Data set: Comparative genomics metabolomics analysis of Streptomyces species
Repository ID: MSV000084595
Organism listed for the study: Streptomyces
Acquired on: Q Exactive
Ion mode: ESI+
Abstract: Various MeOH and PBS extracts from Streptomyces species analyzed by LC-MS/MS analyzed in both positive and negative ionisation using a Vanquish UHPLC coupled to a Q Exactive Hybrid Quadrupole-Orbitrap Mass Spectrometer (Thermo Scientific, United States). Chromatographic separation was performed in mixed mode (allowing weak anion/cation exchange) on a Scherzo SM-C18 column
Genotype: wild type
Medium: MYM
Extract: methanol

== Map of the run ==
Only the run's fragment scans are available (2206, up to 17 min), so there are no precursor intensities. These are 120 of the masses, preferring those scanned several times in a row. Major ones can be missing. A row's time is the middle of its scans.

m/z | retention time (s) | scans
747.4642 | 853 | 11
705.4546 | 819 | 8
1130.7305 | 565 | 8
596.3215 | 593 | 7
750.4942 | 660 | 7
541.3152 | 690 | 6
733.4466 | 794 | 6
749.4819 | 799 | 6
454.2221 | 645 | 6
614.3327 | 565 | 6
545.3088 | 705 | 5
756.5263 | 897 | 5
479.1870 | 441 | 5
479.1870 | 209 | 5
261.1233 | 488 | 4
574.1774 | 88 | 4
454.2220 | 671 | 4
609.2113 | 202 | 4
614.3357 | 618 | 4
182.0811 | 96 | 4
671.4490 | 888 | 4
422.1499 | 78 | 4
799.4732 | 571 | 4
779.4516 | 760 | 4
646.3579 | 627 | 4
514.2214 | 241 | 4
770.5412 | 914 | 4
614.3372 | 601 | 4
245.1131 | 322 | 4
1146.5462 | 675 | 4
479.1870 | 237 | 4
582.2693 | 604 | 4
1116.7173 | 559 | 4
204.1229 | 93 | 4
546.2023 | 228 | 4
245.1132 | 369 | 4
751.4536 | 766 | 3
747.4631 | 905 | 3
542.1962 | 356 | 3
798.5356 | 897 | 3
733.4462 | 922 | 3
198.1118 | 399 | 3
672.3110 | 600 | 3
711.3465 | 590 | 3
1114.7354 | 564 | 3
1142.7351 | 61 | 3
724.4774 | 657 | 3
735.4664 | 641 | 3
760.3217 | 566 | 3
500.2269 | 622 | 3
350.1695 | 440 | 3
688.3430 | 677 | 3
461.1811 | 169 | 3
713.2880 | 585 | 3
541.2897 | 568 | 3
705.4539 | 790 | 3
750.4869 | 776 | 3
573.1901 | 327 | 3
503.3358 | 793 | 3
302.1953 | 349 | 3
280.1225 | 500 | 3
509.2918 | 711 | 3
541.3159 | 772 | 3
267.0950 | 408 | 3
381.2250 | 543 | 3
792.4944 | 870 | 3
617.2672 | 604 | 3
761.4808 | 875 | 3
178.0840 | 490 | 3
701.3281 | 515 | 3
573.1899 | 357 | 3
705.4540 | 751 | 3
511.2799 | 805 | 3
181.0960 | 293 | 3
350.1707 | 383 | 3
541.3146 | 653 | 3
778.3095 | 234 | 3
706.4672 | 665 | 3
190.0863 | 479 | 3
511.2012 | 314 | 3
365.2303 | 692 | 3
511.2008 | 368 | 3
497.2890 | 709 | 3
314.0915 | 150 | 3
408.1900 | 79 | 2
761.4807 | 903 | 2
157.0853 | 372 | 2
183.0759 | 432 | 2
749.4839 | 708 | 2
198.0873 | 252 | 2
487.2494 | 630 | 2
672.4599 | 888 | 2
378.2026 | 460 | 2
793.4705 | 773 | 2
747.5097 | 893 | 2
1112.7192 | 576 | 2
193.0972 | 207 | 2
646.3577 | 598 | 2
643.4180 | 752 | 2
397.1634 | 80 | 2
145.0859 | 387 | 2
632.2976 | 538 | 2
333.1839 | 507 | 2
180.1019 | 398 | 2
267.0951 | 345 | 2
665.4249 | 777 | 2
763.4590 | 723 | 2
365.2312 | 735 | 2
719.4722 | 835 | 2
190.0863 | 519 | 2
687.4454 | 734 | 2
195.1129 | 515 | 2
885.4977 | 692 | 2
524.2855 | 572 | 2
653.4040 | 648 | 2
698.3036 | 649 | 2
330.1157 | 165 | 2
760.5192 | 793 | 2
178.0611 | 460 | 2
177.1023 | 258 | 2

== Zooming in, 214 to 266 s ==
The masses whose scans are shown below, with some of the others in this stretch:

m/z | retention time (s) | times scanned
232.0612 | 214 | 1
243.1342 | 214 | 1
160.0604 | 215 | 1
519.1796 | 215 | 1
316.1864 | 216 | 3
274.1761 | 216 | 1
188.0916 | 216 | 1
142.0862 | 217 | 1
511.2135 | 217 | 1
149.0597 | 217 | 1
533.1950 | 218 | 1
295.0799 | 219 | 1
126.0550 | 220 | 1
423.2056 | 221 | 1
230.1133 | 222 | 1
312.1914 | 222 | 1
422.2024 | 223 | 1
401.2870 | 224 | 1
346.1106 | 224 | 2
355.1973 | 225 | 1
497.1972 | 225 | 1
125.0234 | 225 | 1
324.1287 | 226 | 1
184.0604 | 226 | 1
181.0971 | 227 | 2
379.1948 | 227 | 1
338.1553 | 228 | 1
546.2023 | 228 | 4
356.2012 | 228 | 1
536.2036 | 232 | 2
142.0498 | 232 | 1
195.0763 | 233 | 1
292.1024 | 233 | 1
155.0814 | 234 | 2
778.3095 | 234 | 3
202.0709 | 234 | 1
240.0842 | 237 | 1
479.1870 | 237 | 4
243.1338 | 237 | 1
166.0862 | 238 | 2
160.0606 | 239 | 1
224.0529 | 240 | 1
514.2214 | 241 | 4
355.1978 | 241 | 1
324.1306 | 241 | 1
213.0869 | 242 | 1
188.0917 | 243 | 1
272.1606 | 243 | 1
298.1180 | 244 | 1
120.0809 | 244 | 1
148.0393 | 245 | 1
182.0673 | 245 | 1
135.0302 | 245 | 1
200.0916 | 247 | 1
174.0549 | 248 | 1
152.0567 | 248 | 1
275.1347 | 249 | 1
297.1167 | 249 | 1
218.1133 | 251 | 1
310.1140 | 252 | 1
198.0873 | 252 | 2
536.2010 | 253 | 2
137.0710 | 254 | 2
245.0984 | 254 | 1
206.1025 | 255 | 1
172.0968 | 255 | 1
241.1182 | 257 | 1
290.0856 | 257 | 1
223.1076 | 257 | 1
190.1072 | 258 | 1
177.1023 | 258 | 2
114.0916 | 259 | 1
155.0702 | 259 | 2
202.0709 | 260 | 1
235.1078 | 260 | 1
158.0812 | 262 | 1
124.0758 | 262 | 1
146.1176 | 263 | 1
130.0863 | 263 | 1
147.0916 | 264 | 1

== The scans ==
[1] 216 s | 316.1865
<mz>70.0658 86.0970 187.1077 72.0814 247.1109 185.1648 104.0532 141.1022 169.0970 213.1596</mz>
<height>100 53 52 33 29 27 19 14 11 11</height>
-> Likely formula C14H25N3O5 ([M+H]+, ion C14H26N3O5+).
Peak assignments:
- 70.0658 C4H8N+
- 72.0814 C4H10N+
- 86.0970 C5H12N+
- 141.1022 C7H13N2O+
- 169.0970 C8H13N2O2+
- 185.1648 C10H21N2O+
- 187.1077 C8H15N2O3+
- 213.1596 C11H21N2O2+

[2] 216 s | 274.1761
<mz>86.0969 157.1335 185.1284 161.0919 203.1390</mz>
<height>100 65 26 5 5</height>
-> Likely formula C12H23N3O4 ([M+H]+, ion C12H24N3O4+). Class: Polypeptides.
Possible structures for C12H23N3O4 [M+H]+ (probability):
- Ile-Ala-Ala, CCC(C)C(N)C(=O)NC(C)C(=O)NC(C)C(=O)O 0.13
- Leu-Ala-Ala, CC(C)CC(N)C(=O)NC(C)C(=O)NC(C)C(=O)O 0.07
- Ala-Ile-Ala, CCC(C)C(NC(=O)C(C)N)C(=O)NC(C)C(=O)O 0.05
- Ala-Leu-Ala, CC(C)CC(NC(=O)C(C)N)C(=O)NC(C)C(=O)O 0.03
- not listed 0.72
Peak assignments:
- 86.0969 C5H12N+
- 157.1335 C8H17N2O+
- 161.0919 C6H13N2O3+
- 185.1284 C9H17N2O2+ (C3H7NO2 lost)
- 203.1390 C9H19N2O3+ (C3H5NO lost)

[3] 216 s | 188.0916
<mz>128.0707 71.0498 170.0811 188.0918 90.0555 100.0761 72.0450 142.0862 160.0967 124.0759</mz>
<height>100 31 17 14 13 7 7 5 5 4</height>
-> Likely formula C8H13NO4 ([M+H]+, ion C8H14NO4+).
Peak assignments:
- 71.0498 C4H7O+
- 72.0450 C3H6NO+
- 90.0555 C3H8NO2+ (C5H6O2 lost)
- 100.0761 C5H10NO+ (C3H4O3 lost)
- 124.0759 C7H10NO+ (CH2O2 + H2O lost)
- 128.0707 C6H10NO2+ (C2H4O2 lost)
- 142.0862 C7H12NO2+ (CH2O2 lost)
- 160.0967 C7H14NO3+ (CO lost)
- 170.0811 C8H12NO3+ (H2O lost)
- 188.0918 precursor

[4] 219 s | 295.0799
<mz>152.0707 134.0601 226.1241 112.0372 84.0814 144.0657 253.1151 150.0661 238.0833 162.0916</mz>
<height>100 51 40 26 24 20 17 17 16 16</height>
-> Low-mass fragments fit 152.0707 C8H10NO2+, 144.0657 C6H10NO3+, 84.0814 C5H10N+. Possible markers: 84.0814 (lysine or pipecolate immonium). No confident formula. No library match.

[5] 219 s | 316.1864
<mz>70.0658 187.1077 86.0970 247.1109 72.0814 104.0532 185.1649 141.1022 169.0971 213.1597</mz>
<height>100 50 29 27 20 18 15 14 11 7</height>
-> Likely formula C14H25N3O5 ([M+H]+, ion C14H26N3O5+).
Peak assignments:
- 70.0658 C4H8N+
- 72.0814 C4H10N+
- 86.0970 C5H12N+
- 141.1022 C7H13N2O+
- 169.0971 C8H13N2O2+
- 185.1649 C10H21N2O+
- 187.1077 C8H15N2O3+
- 213.1597 C11H21N2O2+

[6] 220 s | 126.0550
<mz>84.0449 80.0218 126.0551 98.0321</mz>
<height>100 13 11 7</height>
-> Composition C6H8NO2+; not identified further.
Peak assignments:
- 84.0449 C4H6NO+ (C2H2O lost)
- 126.0551 precursor

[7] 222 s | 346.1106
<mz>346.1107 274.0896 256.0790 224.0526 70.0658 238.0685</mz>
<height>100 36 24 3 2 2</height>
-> Likely formula C12H21NO9 ([M+Na]+, ion C12H21NNaO9+).
Peak assignments:
- 70.0658 C4H8N+
- 224.0526 C8H11NNaO5+
- 238.0685 C9H13NNaO5+
- 256.0790 C9H15NNaO6+ (C3H6O3 lost)
- 274.0896 C9H17NNaO7+ (C3H4O2 lost)
- 346.1107 precursor

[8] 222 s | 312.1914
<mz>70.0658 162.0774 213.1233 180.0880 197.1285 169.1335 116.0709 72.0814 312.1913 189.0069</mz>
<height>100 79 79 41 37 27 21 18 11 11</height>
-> Val-pro-pro, CC(C)C(N)C(=O)N1CCCC1C(=O)N1CCCC1C(=O)O or a close isomer (C15H25N3O4, [M+H]+).
Peak assignments:
- 70.0658 C4H8N+
- 72.0814 C4H10N+
- 116.0709 C5H10NO2+
- 169.1335 C9H17N2O+
- 197.1285 C10H17N2O2+
- 213.1233 C10H17N2O3+ (C5H9NO lost)
- 312.1913 precursor

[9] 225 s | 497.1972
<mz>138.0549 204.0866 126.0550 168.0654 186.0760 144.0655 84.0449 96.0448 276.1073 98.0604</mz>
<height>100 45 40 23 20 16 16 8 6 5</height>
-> [M+H]+ of (NAG)(NAM)-None (C19H32N2O13); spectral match. C(C)(OC1C(NC(C)=O)C(O)OC(CO)C1OC1OC(CO)C(O)C(O)C1NC(C)=O)C(=O)O.
Peak assignments:
- 84.0449 C4H6NO+
- 98.0604 C5H8NO+
- 126.0550 C6H8NO2+
- 138.0549 C7H8NO2+
- 144.0655 C6H10NO3+
- 168.0654 C8H10NO3+
- 186.0760 C8H12NO4+
- 204.0866 C8H14NO5+ HexNAc oxonium
- 276.1073 C11H18NO7+ from *C1C(CO)OC(O)C(NC(C)=O)C1OC(C)C(=O)O

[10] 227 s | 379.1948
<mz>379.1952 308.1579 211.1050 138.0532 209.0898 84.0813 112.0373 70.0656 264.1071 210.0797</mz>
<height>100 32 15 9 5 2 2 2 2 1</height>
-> Ion formula probably C16H28N4NaO5+.
Peak assignments:
- 70.0656 C4H8N+
- 84.0813 C5H10N+
- 112.0373 C3H7NNaO2+
- 138.0532 C5H9NNaO2+
- 209.0898 C8H14N2NaO3+
- 211.1050 C8H16N2NaO3+
- 308.1579 C13H23N3NaO4+ (C3H5NO lost)
- 379.1952 precursor

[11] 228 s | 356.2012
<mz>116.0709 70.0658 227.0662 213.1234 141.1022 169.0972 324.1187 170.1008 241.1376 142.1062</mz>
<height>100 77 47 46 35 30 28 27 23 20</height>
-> Low-mass fragments fit 169.0972 C8H13N2O2+, 141.1022 C7H13N2O+, 116.0709 C5H10NO2+. No confident formula. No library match.

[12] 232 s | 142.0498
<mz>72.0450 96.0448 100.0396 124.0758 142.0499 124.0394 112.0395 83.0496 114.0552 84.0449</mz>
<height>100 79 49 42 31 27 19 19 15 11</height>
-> Composition C6H8NO3+; not identified further.
Peak assignments:
- 72.0450 C3H6NO+ (C3H2O2 lost)
- 83.0496 C5H7O+ (CHNO2 lost)
- 84.0449 C4H6NO+ (C2H2O2 lost)
- 96.0448 C5H6NO+ (CH2O2 lost)
- 100.0396 C4H6NO2+ (C2H2O lost)
- 112.0395 C5H6NO2+ (CH2O lost)
- 114.0552 C5H8NO2+ (CO lost)
- 124.0394 C6H6NO2+ (H2O lost)
- 142.0499 precursor

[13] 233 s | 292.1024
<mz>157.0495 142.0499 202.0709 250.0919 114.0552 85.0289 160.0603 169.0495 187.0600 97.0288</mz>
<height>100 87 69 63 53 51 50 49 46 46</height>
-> Composition C11H18NO8+; not identified further.
Peak assignments:
- 85.0289 C4H5O2+
- 97.0288 C5H5O2+
- 114.0552 C5H8NO2+
- 142.0499 C6H8NO3+
- 157.0495 C7H9O4+
- 160.0603 C6H10NO4+
- 169.0495 C8H9O4+
- 187.0600 C8H11O5+
- 202.0709 C8H12NO5+ (C3H6O3 lost)
- 250.0919 C9H16NO7+ (C2H2O lost)

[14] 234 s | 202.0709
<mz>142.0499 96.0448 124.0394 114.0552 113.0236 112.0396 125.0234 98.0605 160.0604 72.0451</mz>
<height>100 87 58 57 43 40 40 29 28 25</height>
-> Composition C8H12NO5+; not identified further.
Peak assignments:
- 72.0451 C3H6NO+
- 96.0448 C5H6NO+
- 98.0605 C5H8NO+
- 112.0396 C5H6NO2+ (C3H6O3 lost)
- 113.0236 C5H5O3+ (C3H7NO2 lost)
- 114.0552 C5H8NO2+ (C3H4O3 lost)
- 124.0394 C6H6NO2+ (C2H6O3 lost)
- 125.0234 C6H5O3+ (C2H7NO2 lost)
- 142.0499 C6H8NO3+ (C2H4O2 lost)
- 160.0604 C6H10NO4+ (C2H2O lost)

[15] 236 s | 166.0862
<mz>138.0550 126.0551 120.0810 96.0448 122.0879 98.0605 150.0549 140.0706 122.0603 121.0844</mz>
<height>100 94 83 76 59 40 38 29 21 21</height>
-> Composition C9H12NO2+; not identified further.
Peak assignments:
- 96.0448 C5H6NO+ (C4H6O lost)
- 98.0605 C5H8NO+ (C4H4O lost)
- 120.0810 C8H10N+ (CH2O2 lost)
- 122.0603 C7H8NO+ (C2H4O lost)
- 126.0551 C6H8NO2+ (C3H4 lost)
- 138.0550 C7H8NO2+ (C2H4 lost)
- 140.0706 C7H10NO2+ (C2H2 lost)
- 150.0549 C8H8NO2+ (CH4 lost)

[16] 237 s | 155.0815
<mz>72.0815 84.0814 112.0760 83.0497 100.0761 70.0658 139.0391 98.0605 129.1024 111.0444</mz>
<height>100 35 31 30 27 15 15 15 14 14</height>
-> Composition C7H11N2O2+; not identified further.
Peak assignments:
- 70.0658 C4H8N+ (C3H3NO2 lost)
- 72.0815 C4H10N+ (C3HNO2 lost)
- 83.0497 C5H7O+ (C2H4N2O lost)
- 84.0814 C5H10N+ (C2HNO2 lost)
- 98.0605 C5H8NO+ (C2H3NO lost)
- 100.0761 C5H10NO+ (C2HNO lost)
- 111.0444 C6H7O2+ (CH4N2 lost)
- 112.0760 C6H10NO+ (HNCO lost)

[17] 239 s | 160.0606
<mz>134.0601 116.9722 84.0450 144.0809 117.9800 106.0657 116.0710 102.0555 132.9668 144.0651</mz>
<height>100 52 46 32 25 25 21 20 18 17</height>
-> Ion formula probably C6H10NO4+. A better scan would help confirm this. Much of the strong signal is not assigned to this ion.

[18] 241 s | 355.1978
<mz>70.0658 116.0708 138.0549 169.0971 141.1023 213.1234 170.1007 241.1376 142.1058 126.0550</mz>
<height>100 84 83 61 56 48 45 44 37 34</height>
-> Likely formula C16H26N4O5 ([M+H]+, ion C16H27N4O5+). Class: Polypeptides.
Possible structures for C16H26N4O5 [M+H]+ (probability):
- Ala-Ala-Pro-Pro, CC(N)C(=O)NC(C)C(=O)N1CCCC1C(=O)N1CCCC1C(=O)O 0.19
- CC(N)C(=O)N1CCCC1C(=O)NC(C)C(=O)N1CCCC1C(=O)O 0.09
- not listed 0.72
Peak assignments:
- 70.0658 C4H8N+
- 116.0708 C5H10NO2+
- 126.0550 C6H8NO2+
- 138.0549 C7H8NO2+
- 141.1023 C7H13N2O+
- 169.0971 C8H13N2O2+
- 213.1234 C10H17N2O3+

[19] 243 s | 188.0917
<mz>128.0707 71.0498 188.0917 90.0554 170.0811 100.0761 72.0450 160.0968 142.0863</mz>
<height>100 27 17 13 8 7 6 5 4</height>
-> Likely formula C8H13NO4 ([M+H]+, ion C8H14NO4+).
Peak assignments:
- 71.0498 C4H7O+
- 72.0450 C3H6NO+
- 90.0554 C3H8NO2+ (C5H6O2 lost)
- 100.0761 C5H10NO+ (C3H4O3 lost)
- 128.0707 C6H10NO2+ (C2H4O2 lost)
- 142.0863 C7H12NO2+ (CH2O2 lost)
- 160.0968 C7H14NO3+ (CO lost)
- 170.0811 C8H12NO3+ (H2O lost)
- 188.0917 precursor

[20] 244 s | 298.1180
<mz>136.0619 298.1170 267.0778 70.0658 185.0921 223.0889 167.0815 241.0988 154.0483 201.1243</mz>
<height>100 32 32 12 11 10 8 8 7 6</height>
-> Low-mass fragments fit 167.0815 C8H11N2O2+, 136.0619 C5H6N5+. Possible markers: 136.0619 (protonated adenine). No confident formula. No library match.

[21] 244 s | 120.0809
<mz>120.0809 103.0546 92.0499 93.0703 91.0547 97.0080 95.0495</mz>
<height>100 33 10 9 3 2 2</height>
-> Composition C8H10N+; not identified further. Class: Organonitrogen compounds.
Peak assignments:
- 91.0547 C7H7+ (CH3N lost)
- 92.0499 C6H6N+ (C2H4 lost)
- 93.0703 C7H9+ (HCN lost)
- 103.0546 C8H7+ (NH3 lost)
- 120.0809 precursor

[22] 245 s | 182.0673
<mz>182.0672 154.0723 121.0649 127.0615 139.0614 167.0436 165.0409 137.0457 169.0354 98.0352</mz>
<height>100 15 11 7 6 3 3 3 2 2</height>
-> Likely formula C6H7N5O2 ([M+H]+, ion C6H8N5O2+).
Peak assignments:
- 98.0352 C3H4N3O+ (C3H4N2O lost)
- 127.0615 C4H7N4O+ (C2HNO lost)
- 137.0457 C5H5N4O+ (CH3NO lost)
- 139.0614 C5H7N4O+ (HNCO lost)
- 154.0723 C5H8N5O+ (CO lost)
- 165.0409 C6H5N4O2+ (NH3 lost)
- 167.0436 C5H5N5O2+•
- 182.0672 precursor

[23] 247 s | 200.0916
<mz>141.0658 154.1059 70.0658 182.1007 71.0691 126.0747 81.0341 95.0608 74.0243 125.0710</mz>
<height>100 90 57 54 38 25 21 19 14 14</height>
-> Likely formula C9H13NO4 ([M+H]+, ion C9H14NO4+). Much of the strong signal is not assigned to this ion.

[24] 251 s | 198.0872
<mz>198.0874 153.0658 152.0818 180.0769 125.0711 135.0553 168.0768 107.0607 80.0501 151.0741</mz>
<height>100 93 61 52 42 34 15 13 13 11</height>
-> Composition C8H12N3O3+; not identified further.
Peak assignments:
- 80.0501 C5H6N+
- 107.0607 C6H7N2+ (C2H5NO3 lost)
- 125.0711 C6H9N2O+ (C2H3NO2 lost)
- 135.0553 C7H7N2O+ (CH5NO2 lost)
- 151.0741 C7H9N3O+•
- 152.0818 C7H10N3O+ (CH2O2 lost)
- 153.0658 C7H9N2O2+ (CH3NO lost)
- 168.0768 C7H10N3O2+ (CH2O lost)
- 180.0769 C8H10N3O2+ (H2O lost)
- 198.0874 precursor

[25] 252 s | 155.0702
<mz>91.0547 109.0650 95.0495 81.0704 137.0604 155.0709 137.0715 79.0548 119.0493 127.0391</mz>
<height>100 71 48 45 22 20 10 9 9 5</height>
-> Likely formula C8H10O3 ([M+H]+, ion C8H11O3+).
Peak assignments:
- 79.0548 C6H7+ (C2H4O3 lost)
- 81.0704 C6H9+ (C2H2O3 lost)
- 91.0547 C7H7+ (CH2O2 + H2O lost)
- 95.0495 C6H7O+ (C2H4O2 lost)
- 109.0650 C7H9O+ (CH2O2 lost)
- 119.0493 C8H7O+ (2 H2O lost)
- 127.0391 C6H7O3+ (C2H4 lost)
- 137.0604 C8H9O2+ (H2O lost)
- 155.0709 precursor

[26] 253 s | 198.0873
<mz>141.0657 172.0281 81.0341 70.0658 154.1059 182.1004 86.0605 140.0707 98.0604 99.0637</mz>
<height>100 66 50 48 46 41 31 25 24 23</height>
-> Likely formula C8H11N3O3 ([M+H]+, ion C8H12N3O3+).
Peak assignments:
- 70.0658 C4H8N+
- 81.0341 C5H5O+
- 86.0605 C4H8NO+
- 98.0604 C5H8NO+
- 140.0707 C7H10NO2+ (CH2N2O lost)
- 141.0657 C6H9N2O2+ (C2H3NO lost)

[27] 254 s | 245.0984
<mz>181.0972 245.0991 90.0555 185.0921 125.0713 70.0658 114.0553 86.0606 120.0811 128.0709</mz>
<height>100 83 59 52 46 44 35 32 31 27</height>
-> No confident formula. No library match.

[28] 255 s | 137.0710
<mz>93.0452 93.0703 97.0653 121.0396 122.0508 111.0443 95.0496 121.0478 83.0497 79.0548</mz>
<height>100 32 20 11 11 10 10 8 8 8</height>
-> Composition C7H9N2O+; not identified further.
Peak assignments:
- 79.0548 C6H7+ (CH2N2O lost)
- 83.0497 C5H7O+ (C2H2N2 lost)
- 93.0452 C5H5N2+ (C2H4O lost)
- 95.0496 C6H7O+ (CH2N2 lost)
- 97.0653 C6H9O+ (CN2 lost)
- 121.0396 C6H5N2O+ (CH4 lost)

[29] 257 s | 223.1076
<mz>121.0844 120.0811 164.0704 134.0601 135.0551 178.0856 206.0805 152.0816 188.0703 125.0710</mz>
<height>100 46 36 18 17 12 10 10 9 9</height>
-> Likely formula C11H14N2O3 ([M+H]+, ion C11H15N2O3+).
Peak assignments:
- 120.0811 C8H10N+
- 125.0710 C6H9N2O+ (C5H6O2 lost)
- 134.0601 C8H8NO+ (C3H7NO2 lost)
- 135.0551 C7H7N2O+ (C4H8O2 lost)
- 164.0704 C9H10NO2+ (C2H5NO lost)
- 178.0856 C10H12NO2+ (CH3NO lost)
- 188.0703 C11H10NO2+ (H2O + NH3 lost)
- 206.0805 C11H12NO3+ (NH3 lost)

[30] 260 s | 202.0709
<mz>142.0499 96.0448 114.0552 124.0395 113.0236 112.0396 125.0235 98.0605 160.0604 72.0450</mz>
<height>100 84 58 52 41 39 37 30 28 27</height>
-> Composition C8H12NO5+; not identified further.
Peak assignments:
- 72.0450 C3H6NO+
- 96.0448 C5H6NO+
- 98.0605 C5H8NO+
- 112.0396 C5H6NO2+ (C3H6O3 lost)
- 113.0236 C5H5O3+ (C3H7NO2 lost)
- 114.0552 C5H8NO2+ (C3H4O3 lost)
- 124.0395 C6H6NO2+ (C2H6O3 lost)
- 125.0235 C6H5O3+ (C2H7NO2 lost)
- 142.0499 C6H8NO3+ (C2H4O2 lost)
- 160.0604 C6H10NO4+ (C2H2O lost)

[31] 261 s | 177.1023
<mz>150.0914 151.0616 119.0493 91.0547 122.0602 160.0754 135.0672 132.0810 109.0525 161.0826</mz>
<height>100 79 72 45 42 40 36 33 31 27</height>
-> Likely formula C10H12N2O ([M+H]+, ion C10H13N2O+).
Peak assignments:
- 91.0547 C7H7+ (C3H6N2O lost)
- 109.0525 C6H7NO+•
- 119.0493 C8H7O+ (C2H6N2 lost)
- 122.0602 C7H8NO+ (C3H5N lost)
- 132.0810 C9H10N+ (CH3NO lost)
- 135.0672 C8H9NO+•
- 150.0914 C9H12NO+ (HCN lost)
- 160.0754 C10H10NO+ (NH3 lost)

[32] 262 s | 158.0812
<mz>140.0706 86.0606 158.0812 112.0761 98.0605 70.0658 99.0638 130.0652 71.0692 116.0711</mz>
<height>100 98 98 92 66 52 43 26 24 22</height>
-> Composition C7H12NO3+; not identified further.
Peak assignments:
- 70.0658 C4H8N+ (C3H4O3 lost)
- 86.0606 C4H8NO+ (C3H4O2 lost)
- 98.0605 C5H8NO+ (C2H4O2 lost)
- 112.0761 C6H10NO+ (CH2O2 lost)
- 116.0711 C5H10NO2+ (C2H2O lost)
- 140.0706 C7H10NO2+ (H2O lost)
- 158.0812 precursor

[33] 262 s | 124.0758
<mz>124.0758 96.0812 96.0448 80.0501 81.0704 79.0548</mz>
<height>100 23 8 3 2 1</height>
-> Composition C7H10NO+; not identified further.
Peak assignments:
- 79.0548 C6H7+ (CH3NO lost)
- 80.0501 C5H6N+ (C2H4O lost)
- 81.0704 C6H9+ (HNCO lost)
- 96.0448 C5H6NO+ (C2H4 lost)
- 96.0812 C6H10N+ (CO lost)
- 124.0758 precursor

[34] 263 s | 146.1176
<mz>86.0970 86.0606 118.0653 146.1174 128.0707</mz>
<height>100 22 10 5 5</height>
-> Composition C7H16NO2+; not identified further. Class: Carboxylic acids and derivatives.
Peak assignments:
- 86.0606 C4H8NO+ (C3H8O lost)
- 86.0970 C5H12N+ (C2H4O2 lost)
- 146.1174 precursor

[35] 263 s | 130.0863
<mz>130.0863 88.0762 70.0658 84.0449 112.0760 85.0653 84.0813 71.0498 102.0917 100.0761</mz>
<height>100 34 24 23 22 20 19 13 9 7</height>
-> Likely formula C6H11NO2 ([M+H]+, ion C6H12NO2+).
Possible structures for C6H11NO2 [M+H]+ (probability):
- vigabatrin, C=CC(N)CCC(=O)O 0.13
- not listed 0.87
Peak assignments:
- 70.0658 C4H8N+ (C2H4O2 lost)
- 71.0498 C4H7O+ (C2H5NO lost)
- 84.0449 C4H6NO+ (C2H6O lost)
- 84.0813 C5H10N+ (CH2O2 lost)
- 85.0653 C5H9O+ (CH3NO lost)
- 88.0762 C4H10NO+ (C2H2O lost)
- 100.0761 C5H10NO+ (CH2O lost)
- 102.0917 C5H12NO+ (CO lost)
- 112.0760 C6H10NO+ (H2O lost)
- 130.0863 precursor

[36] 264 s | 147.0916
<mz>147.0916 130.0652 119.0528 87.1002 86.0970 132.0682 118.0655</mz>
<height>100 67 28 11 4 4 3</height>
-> Likely formula C9H10N2 ([M+H]+, ion C9H11N2+).
Possible structures for C9H10N2 [M+H]+ (probability):
- (1H-Indol-3-yl)methanamine, NCc1c[nH]c2ccccc12 0.25
- not listed 0.75
Peak assignments:
- 118.0655 C8H8N+ (CH3N lost)
- 130.0652 C9H8N+ (NH3 lost)
- 147.0916 precursor

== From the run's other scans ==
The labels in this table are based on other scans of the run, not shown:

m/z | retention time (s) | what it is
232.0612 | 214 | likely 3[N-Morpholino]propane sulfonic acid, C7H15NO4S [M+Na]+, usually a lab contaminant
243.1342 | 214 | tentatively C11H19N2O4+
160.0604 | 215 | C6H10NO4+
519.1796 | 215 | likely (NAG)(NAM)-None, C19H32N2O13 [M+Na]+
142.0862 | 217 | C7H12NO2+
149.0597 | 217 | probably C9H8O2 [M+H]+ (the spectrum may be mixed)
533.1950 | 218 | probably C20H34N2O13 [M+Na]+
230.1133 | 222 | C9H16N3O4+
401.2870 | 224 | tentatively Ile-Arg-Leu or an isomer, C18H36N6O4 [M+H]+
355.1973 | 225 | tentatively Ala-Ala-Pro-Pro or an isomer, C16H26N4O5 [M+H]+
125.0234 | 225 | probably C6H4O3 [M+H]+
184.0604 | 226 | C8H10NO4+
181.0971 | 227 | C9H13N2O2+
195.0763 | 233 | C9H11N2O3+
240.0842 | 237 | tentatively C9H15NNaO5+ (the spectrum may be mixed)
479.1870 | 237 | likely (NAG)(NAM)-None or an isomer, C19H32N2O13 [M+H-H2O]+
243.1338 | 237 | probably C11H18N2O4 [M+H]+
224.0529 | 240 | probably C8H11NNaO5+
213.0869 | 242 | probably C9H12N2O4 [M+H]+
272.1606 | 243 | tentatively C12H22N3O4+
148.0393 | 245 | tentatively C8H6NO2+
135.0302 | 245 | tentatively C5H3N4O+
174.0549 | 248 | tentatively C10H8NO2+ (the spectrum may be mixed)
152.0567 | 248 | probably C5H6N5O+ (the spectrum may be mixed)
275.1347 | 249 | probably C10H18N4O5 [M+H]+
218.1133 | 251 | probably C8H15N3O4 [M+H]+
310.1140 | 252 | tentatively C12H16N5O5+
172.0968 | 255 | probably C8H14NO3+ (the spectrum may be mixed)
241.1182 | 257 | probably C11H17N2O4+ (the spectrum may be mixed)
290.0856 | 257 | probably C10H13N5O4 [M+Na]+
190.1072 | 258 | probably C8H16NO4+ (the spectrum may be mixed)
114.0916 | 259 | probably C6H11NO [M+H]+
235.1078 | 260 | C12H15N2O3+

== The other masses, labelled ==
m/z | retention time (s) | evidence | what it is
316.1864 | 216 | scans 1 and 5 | probably C14H25N3O5 [M+H]+
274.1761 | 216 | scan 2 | probably C12H23N3O4 [M+H]+
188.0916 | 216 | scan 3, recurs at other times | probably C8H13NO4 [M+H]+ (perhaps background, or a peak's tail)
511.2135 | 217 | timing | probably [M+H]+ of the molecule that gives 533.1950 (C20H34N2O13)
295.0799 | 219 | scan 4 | unknown
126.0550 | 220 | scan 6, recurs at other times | C6H8NO2+ (perhaps background, or a peak's tail)
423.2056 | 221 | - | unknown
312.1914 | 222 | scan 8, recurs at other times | Val-pro-pro or an isomer, C15H25N3O4 [M+H]+ (perhaps background, or a peak's tail)
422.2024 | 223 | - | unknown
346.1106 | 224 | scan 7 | probably C12H21NO9 [M+Na]+
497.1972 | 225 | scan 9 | putatively (NAG)(NAM)-None, C19H32N2O13 [M+H]+
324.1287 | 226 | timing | probably [M+H]+ of the molecule that gives 346.1106 (C12H21NO9)
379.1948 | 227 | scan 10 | tentatively C16H28N4NaO5+
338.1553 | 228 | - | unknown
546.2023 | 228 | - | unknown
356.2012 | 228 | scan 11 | unknown
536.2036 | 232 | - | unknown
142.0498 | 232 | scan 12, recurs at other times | C6H8NO3+ (perhaps background, or a peak's tail)
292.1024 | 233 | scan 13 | C11H18NO8+
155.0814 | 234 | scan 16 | C7H11N2O2+
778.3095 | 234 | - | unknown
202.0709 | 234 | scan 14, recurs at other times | C8H12NO5+ (perhaps background, or a peak's tail)
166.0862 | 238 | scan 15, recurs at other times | C9H12NO2+ (perhaps background, or a peak's tail)
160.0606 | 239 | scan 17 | tentatively C6H10NO4+ (the spectrum may be mixed)
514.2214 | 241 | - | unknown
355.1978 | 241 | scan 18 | probably C16H26N4O5 [M+H]+
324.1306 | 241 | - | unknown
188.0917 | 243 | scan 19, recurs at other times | probably C8H13NO4 [M+H]+ (perhaps background, or a peak's tail)
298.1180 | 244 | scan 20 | unknown
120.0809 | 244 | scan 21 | C8H10N+
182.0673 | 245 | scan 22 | probably C6H7N5O2 [M+H]+
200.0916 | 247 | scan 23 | probably C9H13NO4 [M+H]+ (the spectrum may be mixed)
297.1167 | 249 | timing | probably [M+Na]+ of the molecule that gives 275.1347 (C10H18N4O5)
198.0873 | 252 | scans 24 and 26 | probably C8H11N3O3 [M+H]+
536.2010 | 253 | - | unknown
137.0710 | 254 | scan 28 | C7H9N2O+
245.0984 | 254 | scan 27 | unknown
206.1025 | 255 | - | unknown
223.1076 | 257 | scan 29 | probably C11H14N2O3 [M+H]+
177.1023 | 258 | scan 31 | probably C10H12N2O [M+H]+
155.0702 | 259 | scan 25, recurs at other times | probably C8H10O3 [M+H]+ (perhaps background, or a peak's tail)
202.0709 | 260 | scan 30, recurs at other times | C8H12NO5+ (perhaps background, or a peak's tail)
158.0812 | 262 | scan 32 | C7H12NO3+
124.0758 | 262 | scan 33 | C7H10NO+
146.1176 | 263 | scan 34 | C7H16NO2+
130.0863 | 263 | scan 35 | probably C6H11NO2 [M+H]+
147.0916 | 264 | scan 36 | probably C9H10N2 [M+H]+

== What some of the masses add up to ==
- At 218 s, 2 masses probably come from one molecule, C20H34N2O13: 533.1950 [M+Na]+ and 511.2135 [M+H]+.
- At 224 s, 2 masses probably come from one molecule, C12H21NO9: 346.1106 [M+Na]+ and 324.1287 [M+H]+.
- At 249 s, 2 masses probably come from one molecule, C10H18N4O5: 275.1347 [M+H]+ and 297.1167 [M+Na]+.